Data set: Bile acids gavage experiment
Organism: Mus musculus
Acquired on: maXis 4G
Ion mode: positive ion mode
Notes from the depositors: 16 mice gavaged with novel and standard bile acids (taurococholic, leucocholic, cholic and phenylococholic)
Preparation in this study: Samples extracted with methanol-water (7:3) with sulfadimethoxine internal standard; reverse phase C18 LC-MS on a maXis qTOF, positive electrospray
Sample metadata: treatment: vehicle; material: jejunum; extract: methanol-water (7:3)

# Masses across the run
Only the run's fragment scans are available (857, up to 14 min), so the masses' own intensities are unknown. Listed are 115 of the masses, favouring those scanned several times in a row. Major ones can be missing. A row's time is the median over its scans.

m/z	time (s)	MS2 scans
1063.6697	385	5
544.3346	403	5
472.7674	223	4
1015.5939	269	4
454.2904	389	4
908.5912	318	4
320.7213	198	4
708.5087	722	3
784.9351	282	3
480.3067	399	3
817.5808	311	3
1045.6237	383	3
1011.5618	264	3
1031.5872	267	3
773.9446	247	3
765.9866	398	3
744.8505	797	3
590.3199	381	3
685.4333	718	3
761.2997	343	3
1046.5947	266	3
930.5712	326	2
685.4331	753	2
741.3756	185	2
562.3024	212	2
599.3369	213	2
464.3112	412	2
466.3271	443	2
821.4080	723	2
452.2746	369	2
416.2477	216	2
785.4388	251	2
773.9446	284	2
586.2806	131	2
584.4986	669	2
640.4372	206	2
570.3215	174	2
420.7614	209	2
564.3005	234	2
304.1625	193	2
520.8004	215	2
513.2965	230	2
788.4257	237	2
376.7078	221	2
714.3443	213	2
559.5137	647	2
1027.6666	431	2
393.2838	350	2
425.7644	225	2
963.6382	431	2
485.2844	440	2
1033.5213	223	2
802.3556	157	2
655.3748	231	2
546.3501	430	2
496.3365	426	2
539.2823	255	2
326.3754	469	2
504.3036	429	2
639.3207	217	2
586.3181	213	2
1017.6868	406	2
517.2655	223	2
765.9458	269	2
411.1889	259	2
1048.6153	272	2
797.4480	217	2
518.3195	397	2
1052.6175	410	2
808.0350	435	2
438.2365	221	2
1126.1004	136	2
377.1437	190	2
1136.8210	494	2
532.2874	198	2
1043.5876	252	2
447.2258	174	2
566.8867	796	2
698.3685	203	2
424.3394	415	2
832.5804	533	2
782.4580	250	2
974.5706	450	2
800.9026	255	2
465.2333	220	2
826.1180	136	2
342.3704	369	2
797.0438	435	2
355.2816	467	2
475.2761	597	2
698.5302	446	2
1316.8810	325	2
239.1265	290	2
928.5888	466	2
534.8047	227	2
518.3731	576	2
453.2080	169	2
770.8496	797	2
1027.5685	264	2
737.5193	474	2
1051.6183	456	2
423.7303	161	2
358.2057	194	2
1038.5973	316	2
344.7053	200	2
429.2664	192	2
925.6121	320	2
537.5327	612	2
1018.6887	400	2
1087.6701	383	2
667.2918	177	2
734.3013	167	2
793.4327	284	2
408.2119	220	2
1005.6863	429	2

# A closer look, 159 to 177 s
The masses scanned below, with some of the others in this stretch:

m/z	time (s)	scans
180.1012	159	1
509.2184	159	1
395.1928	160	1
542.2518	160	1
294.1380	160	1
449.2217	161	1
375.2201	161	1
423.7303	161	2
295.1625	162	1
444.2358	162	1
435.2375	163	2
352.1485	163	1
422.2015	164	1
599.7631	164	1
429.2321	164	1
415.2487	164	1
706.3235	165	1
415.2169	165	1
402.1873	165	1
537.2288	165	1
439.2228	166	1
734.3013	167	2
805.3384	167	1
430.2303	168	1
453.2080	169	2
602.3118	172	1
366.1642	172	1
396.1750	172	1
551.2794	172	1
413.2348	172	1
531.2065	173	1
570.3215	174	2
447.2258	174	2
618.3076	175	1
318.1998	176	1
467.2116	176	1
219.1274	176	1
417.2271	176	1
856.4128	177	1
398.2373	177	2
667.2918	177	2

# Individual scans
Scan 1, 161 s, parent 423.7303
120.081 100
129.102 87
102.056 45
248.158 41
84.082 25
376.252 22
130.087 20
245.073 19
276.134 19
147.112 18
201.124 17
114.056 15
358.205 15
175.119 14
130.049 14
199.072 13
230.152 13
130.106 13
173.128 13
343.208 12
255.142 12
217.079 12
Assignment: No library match. Formula: undetermined. Small ions: 147.112 C6H15N2O2+, 130.049 C5H8NO3+, 120.081 C8H10N+. Possible markers: 120.081 (phenylalanine immonium).

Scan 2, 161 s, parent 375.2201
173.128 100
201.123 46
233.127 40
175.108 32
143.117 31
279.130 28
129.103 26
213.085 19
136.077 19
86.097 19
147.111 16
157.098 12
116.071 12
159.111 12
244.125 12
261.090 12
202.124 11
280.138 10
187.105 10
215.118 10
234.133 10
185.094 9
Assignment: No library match. Formula: undetermined. Small ions: 116.071 C5H10NO2+, 86.097 C5H12N+. Possible markers: 86.097 (leucine or isoleucine immonium).

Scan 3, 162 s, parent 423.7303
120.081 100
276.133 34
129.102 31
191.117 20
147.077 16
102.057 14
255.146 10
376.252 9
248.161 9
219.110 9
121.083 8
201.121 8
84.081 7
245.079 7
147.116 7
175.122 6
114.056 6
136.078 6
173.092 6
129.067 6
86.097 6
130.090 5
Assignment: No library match. Formula: undetermined. Small ions: 120.081 C8H10N+, 86.097 C5H12N+, 84.081 C5H10N+. Possible markers: 120.081 (phenylalanine immonium).

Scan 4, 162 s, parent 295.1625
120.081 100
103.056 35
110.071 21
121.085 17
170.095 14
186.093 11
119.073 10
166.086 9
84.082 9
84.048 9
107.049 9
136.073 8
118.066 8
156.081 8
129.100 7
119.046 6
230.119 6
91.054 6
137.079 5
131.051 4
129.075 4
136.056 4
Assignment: Ion C15H23N2O4+, likely [M+H]+ of C15H22N2O4; structure open. A better scan would help confirm this. Confidence 0.88.
Fragment ions:
- 91.054: C7H7+
- 107.049: C7H7O+
- 118.066: C8H8N+
- 119.046: C3H7N2O3+
- 120.081: C8H10N+
- 156.081: C11H10N+
- 166.086: C9H12NO2+
- 170.095: C12H12N+

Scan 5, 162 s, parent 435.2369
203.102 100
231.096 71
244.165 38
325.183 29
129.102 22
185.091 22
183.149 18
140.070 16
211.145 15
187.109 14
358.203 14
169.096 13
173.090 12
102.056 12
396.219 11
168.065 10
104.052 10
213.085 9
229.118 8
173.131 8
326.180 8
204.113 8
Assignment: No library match. Formula: undetermined. Small ions: 102.056 C4H8NO2+.

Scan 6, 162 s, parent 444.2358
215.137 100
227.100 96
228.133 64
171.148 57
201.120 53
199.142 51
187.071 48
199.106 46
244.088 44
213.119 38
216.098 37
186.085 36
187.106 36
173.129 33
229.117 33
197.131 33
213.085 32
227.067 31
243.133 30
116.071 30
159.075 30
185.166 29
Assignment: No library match. Formula: undetermined. Small ions: 116.071 C5H10NO2+.

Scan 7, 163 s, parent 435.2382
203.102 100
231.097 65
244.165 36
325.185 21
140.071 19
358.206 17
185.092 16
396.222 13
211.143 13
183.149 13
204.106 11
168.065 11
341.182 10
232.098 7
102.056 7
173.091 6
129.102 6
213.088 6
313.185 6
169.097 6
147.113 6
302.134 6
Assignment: Probably not a sample metabolite as such: magnesium adduct ion, MgC15H38N3O8Na+. Confidence 0.59.

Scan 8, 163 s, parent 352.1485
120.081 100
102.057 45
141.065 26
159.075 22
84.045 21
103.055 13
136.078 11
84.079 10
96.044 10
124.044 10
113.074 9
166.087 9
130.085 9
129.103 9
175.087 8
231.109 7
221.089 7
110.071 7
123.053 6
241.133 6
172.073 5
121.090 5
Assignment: Tentatively Glu-Gly-Phe, NC(CCC(=O)O)C(=O)NCC(=O)NC(Cc1ccccc1)C(=O)O or a related isomer (C16H21N3O6, [M+H]+). Confidence 0.50.
Fragment ions:
- 96.044: C5H6NO+
- 103.055: C8H7+
- 110.071: C5H8N3+
- 120.081: C8H10N+
- 129.103: C6H13N2O+
- 130.085: C6H12NO2+
- 141.065: C6H9N2O2+
- 175.087: C10H11N2O+
- 241.133: C15H17N2O+
Structure candidates for C16H21N3O6 [M+H]+, most likely first:
- Glu-Gly-Phe, NC(CCC(=O)O)C(=O)NCC(=O)NC(Cc1ccccc1)C(=O)O (23%)
- Gly-Glu-Phe, NCC(=O)NC(CCC(=O)O)C(=O)NC(Cc1ccccc1)C(=O)O (11%)
- Glu-Phe-Gly, NC(CCC(=O)O)C(=O)NC(Cc1ccccc1)C(=O)NCC(=O)O (10%)
- Phe-Glu-Gly, NC(Cc1ccccc1)C(=O)NC(CCC(=O)O)C(=O)NCC(=O)O (8%)
- Phe-Gly-Glu, NC(Cc1ccccc1)C(=O)NCC(=O)NC(CCC(=O)O)C(=O)O (5%)
- not listed (43%)

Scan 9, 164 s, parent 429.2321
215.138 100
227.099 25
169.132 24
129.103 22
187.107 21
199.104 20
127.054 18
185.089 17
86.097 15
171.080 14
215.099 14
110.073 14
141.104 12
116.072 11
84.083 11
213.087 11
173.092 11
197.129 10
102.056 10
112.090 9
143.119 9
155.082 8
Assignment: Tentative composition C19H33N4O7+. Confidence 0.52.
Fragment ions:
- 86.097: C5H12N+
- 102.056: C4H8NO2+
- 127.054: C10H7+
- 129.103: C6H13N2O+
- 155.082: C7H11N2O2+
- 171.080: C12H11O+
- 173.092: C7H13N2O3+
- 187.107: C8H15N2O3+
- 197.129: C10H17N2O2+
- 199.104: C4H15N4O5+
- 213.087: C9H13N2O4+
- 215.099: C4H15N4O6+
- 227.099: C5H15N4O6+

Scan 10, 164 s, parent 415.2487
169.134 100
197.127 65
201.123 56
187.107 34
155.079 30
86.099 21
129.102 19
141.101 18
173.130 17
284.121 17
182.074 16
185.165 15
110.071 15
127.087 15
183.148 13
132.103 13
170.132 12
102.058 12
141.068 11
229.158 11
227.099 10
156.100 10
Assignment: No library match. Formula: undetermined. Small ions: 169.134 C9H17N2O+, 127.087 C6H11N2O+, 110.071 C5H8N3+. Possible markers: 110.071 (histidine immonium).

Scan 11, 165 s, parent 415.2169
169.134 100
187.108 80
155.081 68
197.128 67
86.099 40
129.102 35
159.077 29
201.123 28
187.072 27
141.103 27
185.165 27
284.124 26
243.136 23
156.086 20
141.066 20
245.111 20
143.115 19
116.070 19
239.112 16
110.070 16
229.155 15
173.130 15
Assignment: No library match. Formula: undetermined. Small ions: 169.134 C9H17N2O+, 159.077 C6H11N2O3+, 141.103 C7H13N2O+.

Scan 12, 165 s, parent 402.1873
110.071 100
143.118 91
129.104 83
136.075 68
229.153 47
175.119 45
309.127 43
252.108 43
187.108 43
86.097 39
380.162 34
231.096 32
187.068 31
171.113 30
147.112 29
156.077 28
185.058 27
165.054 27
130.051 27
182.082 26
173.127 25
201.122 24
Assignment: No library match. Formula: undetermined. Small ions: 110.071 C5H8N3+, 86.097 C5H12N+. Possible markers: 110.071 (histidine immonium), 86.097 (leucine or isoleucine immonium).

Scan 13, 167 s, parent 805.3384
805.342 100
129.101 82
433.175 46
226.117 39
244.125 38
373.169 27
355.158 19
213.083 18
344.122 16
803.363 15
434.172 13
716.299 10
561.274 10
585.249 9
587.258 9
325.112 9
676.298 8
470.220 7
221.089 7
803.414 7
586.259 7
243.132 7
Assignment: Tentative composition C32H53N8O14S+. Confidence 0.58.
Fragment ions:
- 213.083: C4H13N4O6+
- 244.125: C5H18N5O6+
- 676.298: C27H46N7O11S+
- 805.342: C32H53N8O14S+ precursor

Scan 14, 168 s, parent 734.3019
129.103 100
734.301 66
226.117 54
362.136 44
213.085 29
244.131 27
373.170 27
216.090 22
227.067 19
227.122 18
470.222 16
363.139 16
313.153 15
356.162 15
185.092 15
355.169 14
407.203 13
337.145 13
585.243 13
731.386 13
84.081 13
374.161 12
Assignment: Ion C29H48N7O13S+, likely [M+H]+ of C29H47N7O13S; structure open. A better scan would help confirm this. Confidence 0.86.
Fragment ions:
- 84.081: C5H10N+
- 129.103: C6H13N2O+
- 185.092: C8H13N2O3+
- 216.090: C12H12N2O2+•
- 244.131: C11H14N7+
- 734.301: C29H48N7O13S+ precursor

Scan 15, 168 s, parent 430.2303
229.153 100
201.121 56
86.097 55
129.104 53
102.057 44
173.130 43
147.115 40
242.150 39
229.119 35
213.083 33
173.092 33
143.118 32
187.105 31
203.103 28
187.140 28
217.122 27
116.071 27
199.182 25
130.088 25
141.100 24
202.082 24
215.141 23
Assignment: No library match. Formula: undetermined. Small ions: 173.092 C7H13N2O3+, 143.118 C7H15N2O+, 116.071 C5H10NO2+, 86.097 C5H12N+. Possible markers: 86.097 (leucine or isoleucine immonium).

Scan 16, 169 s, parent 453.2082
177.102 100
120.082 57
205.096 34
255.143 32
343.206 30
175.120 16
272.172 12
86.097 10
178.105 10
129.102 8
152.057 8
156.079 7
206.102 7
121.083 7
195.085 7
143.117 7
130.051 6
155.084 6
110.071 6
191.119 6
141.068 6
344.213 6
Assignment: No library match. Formula: undetermined. Small ions: 130.051 C5H8NO3+, 129.102 C6H13N2O+, 110.071 C5H8N3+.

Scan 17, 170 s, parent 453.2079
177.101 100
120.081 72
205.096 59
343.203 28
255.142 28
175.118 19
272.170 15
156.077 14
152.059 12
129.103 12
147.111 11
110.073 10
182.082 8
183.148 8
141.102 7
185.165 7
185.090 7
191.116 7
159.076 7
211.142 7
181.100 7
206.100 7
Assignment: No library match. Formula: undetermined. Losses from the precursor: C12H20O10 to 129.103. Small ions: 159.076 C6H11N2O3+, 141.102 C7H13N2O+, 120.081 C8H10N+. Possible markers: 120.081 (phenylalanine immonium).

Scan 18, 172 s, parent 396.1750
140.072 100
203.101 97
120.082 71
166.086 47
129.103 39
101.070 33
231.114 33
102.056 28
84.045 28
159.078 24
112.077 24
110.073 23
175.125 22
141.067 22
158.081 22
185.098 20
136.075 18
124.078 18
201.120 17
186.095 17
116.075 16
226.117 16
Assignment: Ion C18H26N3O7+, likely [M+H]+ of C18H25N3O7; structure open. Confidence 0.81.
Fragment ions:
- 84.045: C4H6NO+
- 101.070: C4H9N2O+
- 102.056: C4H8NO2+
- 112.077: C6H10NO+
- 120.082: C8H10N+
- 129.103: C6H13N2O+
- 136.075: C8H10NO+
- 141.067: C6H9N2O2+
- 158.081: C7H12NO3+
- 159.078: C9H9N3+•
- 166.086: C9H12NO2+
- 231.114: C13H15N2O2+
Structure candidates for C18H25N3O7 [M+H]+, most likely first:
- Thr-Glu-Phe, CC(O)C(N)C(=O)NC(CCC(=O)O)C(=O)NC(Cc1ccccc1)C(=O)O (23%)
- Glu-Thr-Phe, CC(O)C(NC(=O)C(N)CCC(=O)O)C(=O)NC(Cc1ccccc1)C(=O)O (9%)
- Glu-Phe-Thr, CC(O)C(NC(=O)C(Cc1ccccc1)NC(=O)C(N)CCC(=O)O)C(=O)O (4%)
- Phe-Thr-Glu, CC(O)C(NC(=O)C(N)Cc1ccccc1)C(=O)NC(CCC(=O)O)C(=O)O (3%)
- not listed (61%)

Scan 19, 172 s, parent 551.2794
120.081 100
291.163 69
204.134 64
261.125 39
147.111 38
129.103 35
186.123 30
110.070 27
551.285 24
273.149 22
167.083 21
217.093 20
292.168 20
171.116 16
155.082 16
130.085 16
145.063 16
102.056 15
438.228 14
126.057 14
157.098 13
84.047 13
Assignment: Ion C25H39N6O8+, likely [M+H]+ of C25H38N6O8; structure open. A better scan would help confirm this. Confidence 0.89.
Fragment ions:
- 110.070: C5H8N3+
- 120.081: C8H10N+
- 145.063: C8H7N3+•
- 155.082: C7H11N2O2+
- 157.098: C7H13N2O2+
- 186.123: C8H16N3O2+
- 204.134: C8H18N3O3+
- 217.093: C7H13N4O4+
- 261.125: C17H15N3+•
- 273.149: C17H21O3+
- 291.163: C20H21NO+•
- 438.228: C24H30N4O4+•
- 551.285: C25H39N6O8+ precursor
Structure candidates for C25H38N6O8 [M+H]+, most likely first:
- CC(=O)NC(C)C(=O)NC(Cc1ccccc1)C(=O)NC(CO)C(=O)NCC(=O)NC(CCCCN)C(=O)O (in silico) (18%)
- not listed (82%)

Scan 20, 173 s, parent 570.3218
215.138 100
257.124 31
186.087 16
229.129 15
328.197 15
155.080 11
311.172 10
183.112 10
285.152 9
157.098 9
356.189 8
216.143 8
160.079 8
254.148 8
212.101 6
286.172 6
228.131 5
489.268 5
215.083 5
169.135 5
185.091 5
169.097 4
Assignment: Ion C25H44N7O8+, likely [M+H]+ of C25H43N7O8; structure open. Confidence 0.73.
Fragment ions:
- 155.080: C5H9N5O+•
- 157.098: C7H13N2O2+
- 169.097: C8H13N2O2+
- 183.112: C9H15N2O2+
- 186.087: C7H12N3O3+
- 215.138: C10H19N2O3+
- 228.131: C5H18N5O5+
- 229.129: C9H17N4O3+
- 285.152: C7H21N6O6+
- 286.172: C8H24N5O6+
- 356.189: C10H26N7O7+

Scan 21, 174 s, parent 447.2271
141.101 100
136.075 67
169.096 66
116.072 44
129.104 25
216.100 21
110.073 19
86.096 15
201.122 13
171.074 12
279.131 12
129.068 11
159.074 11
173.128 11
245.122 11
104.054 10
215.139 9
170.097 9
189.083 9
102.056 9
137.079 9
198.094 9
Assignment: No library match. Formula: undetermined. Small ions: 86.096 C5H12N+.

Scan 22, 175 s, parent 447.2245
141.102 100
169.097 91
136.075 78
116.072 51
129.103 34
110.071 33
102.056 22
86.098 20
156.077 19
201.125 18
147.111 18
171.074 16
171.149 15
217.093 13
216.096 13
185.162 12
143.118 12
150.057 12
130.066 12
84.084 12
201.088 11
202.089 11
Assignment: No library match. Formula: undetermined. Small ions: 143.118 C7H15N2O+, 129.103 C6H13N2O+, 110.071 C5H8N3+. Possible markers: 110.071 (histidine immonium).

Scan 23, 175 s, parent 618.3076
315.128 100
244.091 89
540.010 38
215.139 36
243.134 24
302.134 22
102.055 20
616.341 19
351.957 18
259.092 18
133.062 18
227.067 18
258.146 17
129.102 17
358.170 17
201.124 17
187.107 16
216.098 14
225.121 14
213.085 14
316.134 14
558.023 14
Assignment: Ion C25H44N7O11+, likely [M+H]+ of C25H43N7O11; structure open. A better scan would help confirm this. Confidence 0.84.
Fragment ions:
- 102.055: C4H8NO2+
- 129.102: C6H13N2O+
- 187.107: C8H15N2O3+
- 201.124: C9H17N2O3+
- 215.139: C10H19N2O3+
- 216.098: C8H14N3O4+
- 243.134: C11H19N2O4+
- 259.092: C10H15N2O6+
- 302.134: C12H20N3O6+
- 358.170: C13H28NO10+
Structure candidates for C25H43N7O11 [M+H]+, most likely first:
- CC(NC(=O)C(CCC(N)=O)NC(=O)C(N)CC(=O)O)C(=O)NC(C(=O)NC(CO)C(=O)NC(C(=O)O)C(C)C)C(C)C (in silico) (10%)
- not listed (90%)

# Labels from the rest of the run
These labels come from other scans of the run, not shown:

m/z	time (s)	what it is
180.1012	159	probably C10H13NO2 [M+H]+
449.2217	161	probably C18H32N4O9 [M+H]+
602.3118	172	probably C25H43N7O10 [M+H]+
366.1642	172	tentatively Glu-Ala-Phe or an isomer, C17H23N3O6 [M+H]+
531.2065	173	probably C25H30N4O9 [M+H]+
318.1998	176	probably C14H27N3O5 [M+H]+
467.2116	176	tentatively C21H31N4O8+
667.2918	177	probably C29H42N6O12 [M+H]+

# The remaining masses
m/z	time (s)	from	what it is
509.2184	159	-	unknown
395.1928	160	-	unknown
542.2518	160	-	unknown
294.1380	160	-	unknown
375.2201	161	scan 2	unknown
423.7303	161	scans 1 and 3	unknown
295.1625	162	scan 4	probably C15H22N2O4 [M+H]+
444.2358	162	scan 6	unknown
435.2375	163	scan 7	probably a magnesium adduct ion
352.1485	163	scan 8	tentatively Glu-Gly-Phe or an isomer, C16H21N3O6 [M+H]+
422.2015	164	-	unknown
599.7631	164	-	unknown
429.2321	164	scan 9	tentatively C19H33N4O7+
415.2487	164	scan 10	unknown
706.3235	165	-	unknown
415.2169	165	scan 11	unknown
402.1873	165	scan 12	unknown
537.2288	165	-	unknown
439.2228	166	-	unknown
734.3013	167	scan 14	probably C29H47N7O13S [M+H]+
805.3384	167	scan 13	tentatively C32H53N8O14S+
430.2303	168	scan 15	unknown
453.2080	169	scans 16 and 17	unknown
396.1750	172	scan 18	probably C18H25N3O7 [M+H]+
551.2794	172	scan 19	probably C25H38N6O8 [M+H]+
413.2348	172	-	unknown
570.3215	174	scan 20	probably C25H43N7O8 [M+H]+
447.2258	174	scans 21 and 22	unknown
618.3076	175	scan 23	probably C25H43N7O11 [M+H]+
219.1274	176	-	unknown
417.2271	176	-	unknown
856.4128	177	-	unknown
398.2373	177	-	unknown